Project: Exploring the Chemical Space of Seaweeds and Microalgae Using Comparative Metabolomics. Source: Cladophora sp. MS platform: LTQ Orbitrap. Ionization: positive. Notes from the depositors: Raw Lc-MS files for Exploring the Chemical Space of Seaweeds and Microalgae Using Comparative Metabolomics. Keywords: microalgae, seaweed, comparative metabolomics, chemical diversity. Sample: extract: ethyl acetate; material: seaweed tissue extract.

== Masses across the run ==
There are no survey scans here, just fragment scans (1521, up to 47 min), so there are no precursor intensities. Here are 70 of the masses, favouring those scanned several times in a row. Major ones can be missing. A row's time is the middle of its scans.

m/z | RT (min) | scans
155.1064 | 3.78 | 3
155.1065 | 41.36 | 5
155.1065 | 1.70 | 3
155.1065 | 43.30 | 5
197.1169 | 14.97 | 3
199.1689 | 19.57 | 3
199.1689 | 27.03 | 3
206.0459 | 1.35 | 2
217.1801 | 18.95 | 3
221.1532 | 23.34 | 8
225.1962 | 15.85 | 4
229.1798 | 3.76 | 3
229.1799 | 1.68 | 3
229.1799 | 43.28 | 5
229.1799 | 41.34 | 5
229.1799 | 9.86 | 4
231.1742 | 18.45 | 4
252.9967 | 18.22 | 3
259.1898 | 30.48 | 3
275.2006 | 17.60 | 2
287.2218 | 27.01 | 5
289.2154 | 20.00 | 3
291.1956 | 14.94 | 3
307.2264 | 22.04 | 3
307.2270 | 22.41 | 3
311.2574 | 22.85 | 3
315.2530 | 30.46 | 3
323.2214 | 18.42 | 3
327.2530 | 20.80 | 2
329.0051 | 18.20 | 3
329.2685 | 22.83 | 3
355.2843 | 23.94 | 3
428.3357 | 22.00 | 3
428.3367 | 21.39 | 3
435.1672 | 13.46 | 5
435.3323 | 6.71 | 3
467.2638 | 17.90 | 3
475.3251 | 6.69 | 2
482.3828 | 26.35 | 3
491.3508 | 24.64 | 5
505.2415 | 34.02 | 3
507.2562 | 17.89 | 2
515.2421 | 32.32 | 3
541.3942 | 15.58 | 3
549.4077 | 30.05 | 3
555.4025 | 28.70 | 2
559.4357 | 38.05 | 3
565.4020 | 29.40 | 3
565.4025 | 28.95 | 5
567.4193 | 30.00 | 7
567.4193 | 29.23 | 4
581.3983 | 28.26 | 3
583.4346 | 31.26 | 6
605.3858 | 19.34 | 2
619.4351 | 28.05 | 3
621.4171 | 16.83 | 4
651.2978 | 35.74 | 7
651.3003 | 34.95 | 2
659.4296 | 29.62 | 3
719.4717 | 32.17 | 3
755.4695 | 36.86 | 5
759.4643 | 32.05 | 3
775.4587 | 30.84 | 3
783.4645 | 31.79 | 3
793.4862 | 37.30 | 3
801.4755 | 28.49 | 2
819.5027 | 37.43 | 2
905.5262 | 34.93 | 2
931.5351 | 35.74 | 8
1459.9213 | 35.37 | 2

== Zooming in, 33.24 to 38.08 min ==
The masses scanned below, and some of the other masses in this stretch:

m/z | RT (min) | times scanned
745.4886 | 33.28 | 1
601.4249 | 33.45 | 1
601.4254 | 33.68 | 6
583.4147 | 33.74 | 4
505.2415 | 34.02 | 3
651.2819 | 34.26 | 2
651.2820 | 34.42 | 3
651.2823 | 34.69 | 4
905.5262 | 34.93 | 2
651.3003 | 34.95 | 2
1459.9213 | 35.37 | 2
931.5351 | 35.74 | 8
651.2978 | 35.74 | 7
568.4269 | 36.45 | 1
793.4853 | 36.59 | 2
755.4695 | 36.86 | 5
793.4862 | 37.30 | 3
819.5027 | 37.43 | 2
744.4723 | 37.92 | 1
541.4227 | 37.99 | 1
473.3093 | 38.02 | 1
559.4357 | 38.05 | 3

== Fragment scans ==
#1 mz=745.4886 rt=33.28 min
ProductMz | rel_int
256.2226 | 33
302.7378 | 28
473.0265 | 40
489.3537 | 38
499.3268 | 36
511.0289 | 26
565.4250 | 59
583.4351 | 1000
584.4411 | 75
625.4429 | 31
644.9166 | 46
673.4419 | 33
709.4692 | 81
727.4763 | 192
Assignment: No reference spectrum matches. No confident formula. Mass differences fit H2O to 727.4763, C6H10O5 to 583.4351.

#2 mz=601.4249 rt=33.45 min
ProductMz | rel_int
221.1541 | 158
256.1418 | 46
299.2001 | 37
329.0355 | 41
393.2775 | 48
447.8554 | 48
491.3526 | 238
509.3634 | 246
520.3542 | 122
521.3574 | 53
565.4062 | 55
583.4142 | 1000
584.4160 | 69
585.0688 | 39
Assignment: Tentative composition C40H57O4+.
Fragment ions:
  m/z 583.4142 C40H55O3+
  m/z 520.3542 C34H48O4+•
  m/z 509.3634 C33H49O4+
  m/z 491.3526 C33H47O3+
  m/z 221.1541 C14H21O2+

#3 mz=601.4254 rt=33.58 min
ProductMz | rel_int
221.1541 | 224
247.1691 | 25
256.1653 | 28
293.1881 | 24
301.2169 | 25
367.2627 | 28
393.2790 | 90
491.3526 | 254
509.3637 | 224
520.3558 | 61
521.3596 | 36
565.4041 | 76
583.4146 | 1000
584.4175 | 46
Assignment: Tentative composition C40H57O4+.
Fragment ions:
  m/z 583.4146 C40H55O3+
  m/z 565.4041 C40H53O2+
  m/z 509.3637 C33H49O4+
  m/z 491.3526 C33H47O3+
  m/z 393.2790 C27H37O2+
  m/z 221.1541 C14H21O2+

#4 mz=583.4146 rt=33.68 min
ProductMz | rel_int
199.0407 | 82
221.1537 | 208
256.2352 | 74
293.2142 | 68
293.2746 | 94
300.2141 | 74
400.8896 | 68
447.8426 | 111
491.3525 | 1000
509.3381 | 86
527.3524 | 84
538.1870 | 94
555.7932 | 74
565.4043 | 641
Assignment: Tentative composition C40H55O3+.
Fragment ions:
  m/z 565.4043 C40H53O2+
  m/z 527.3524 C36H47O3+
  m/z 491.3525 C33H47O3+
  m/z 221.1537 C14H21O2+

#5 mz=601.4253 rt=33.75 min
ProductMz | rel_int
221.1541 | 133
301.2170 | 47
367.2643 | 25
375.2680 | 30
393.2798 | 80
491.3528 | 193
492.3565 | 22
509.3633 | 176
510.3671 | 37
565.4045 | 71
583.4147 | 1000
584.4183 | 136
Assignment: Tentative composition C40H57O4+.
Fragment ions:
  m/z 583.4147 C40H55O3+
  m/z 565.4045 C40H53O2+
  m/z 509.3633 C33H49O4+
  m/z 491.3528 C33H47O3+
  m/z 393.2798 C27H37O2+
  m/z 301.2170 C20H29O2+
  m/z 221.1541 C14H21O2+

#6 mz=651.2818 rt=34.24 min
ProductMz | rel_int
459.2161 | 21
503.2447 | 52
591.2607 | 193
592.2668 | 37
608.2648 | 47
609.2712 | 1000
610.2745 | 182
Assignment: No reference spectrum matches. No confident formula. Mass differences fit C2H2O to 609.2712, C2H4O2 to 591.2607.

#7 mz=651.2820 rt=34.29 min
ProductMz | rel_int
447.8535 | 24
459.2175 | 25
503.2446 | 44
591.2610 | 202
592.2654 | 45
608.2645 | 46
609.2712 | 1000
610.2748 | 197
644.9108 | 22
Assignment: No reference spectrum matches. No confident formula. Mass differences fit C2H2O to 609.2712, C2H4O2 to 591.2610.

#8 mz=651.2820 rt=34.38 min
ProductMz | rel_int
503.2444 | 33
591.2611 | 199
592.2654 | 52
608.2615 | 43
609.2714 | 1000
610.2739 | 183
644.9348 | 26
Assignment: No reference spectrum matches. No confident formula. Mass differences fit C2H2O to 609.2714, C2H4O2 to 591.2611.

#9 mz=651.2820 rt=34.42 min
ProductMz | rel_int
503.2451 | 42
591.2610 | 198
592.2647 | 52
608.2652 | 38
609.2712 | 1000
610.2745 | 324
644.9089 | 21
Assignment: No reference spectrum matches. No confident formula. Mass differences fit C2H2O to 609.2712, C2H4O2 to 591.2610.

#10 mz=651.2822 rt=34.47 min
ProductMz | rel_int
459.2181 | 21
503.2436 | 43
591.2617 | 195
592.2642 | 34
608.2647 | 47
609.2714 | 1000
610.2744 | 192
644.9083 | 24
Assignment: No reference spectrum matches. No confident formula. Mass differences fit C2H2O to 609.2714, C2H4O2 to 591.2617.

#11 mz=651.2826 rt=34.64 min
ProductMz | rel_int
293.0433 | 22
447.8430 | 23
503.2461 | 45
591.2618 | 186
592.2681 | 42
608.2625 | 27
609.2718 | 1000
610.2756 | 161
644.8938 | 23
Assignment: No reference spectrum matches. No confident formula. Mass differences fit C2H2O to 609.2718, C2H4O2 to 591.2618.

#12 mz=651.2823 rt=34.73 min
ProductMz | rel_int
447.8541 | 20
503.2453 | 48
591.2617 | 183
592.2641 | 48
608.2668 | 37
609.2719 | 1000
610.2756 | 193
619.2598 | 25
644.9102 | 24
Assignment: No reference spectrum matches. No confident formula. Mass differences fit C2H2O to 609.2719, C2H4O2 to 591.2617.

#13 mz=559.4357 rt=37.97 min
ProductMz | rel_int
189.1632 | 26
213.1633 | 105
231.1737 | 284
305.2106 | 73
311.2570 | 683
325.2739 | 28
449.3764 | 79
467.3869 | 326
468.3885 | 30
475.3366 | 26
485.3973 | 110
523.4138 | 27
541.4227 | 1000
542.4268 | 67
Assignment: Ion formula C35H59O5+; adduct and structure open.

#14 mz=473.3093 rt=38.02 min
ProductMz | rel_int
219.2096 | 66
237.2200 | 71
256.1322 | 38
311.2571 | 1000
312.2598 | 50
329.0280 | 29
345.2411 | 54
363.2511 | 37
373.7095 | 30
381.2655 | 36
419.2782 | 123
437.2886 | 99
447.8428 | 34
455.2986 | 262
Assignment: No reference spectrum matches. No confident formula. Mass differences fit H2O to 455.2986, 3 H2O to 419.2782, C6H10O5 to 311.2571.

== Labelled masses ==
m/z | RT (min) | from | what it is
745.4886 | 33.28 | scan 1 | unknown
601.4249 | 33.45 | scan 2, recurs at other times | tentatively C40H57O4+ (perhaps background, or a peak's tail)
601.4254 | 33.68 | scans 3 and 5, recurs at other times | tentatively C40H57O4+ (perhaps background, or a peak's tail)
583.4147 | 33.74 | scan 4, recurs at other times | tentatively C40H55O3+ (perhaps background, or a peak's tail)
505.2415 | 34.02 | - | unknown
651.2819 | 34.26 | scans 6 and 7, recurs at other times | unknown (perhaps background, or a peak's tail)
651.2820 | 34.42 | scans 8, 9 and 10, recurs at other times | unknown (perhaps background, or a peak's tail)
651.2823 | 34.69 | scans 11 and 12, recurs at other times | unknown (perhaps background, or a peak's tail)
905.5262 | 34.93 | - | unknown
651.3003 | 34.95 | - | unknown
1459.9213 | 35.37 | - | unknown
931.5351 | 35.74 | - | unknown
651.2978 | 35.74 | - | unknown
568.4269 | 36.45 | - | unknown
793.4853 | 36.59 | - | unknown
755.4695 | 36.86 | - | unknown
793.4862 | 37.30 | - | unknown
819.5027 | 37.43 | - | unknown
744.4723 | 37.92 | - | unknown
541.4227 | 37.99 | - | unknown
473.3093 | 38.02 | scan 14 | unknown
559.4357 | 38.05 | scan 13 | probably C35H59O5+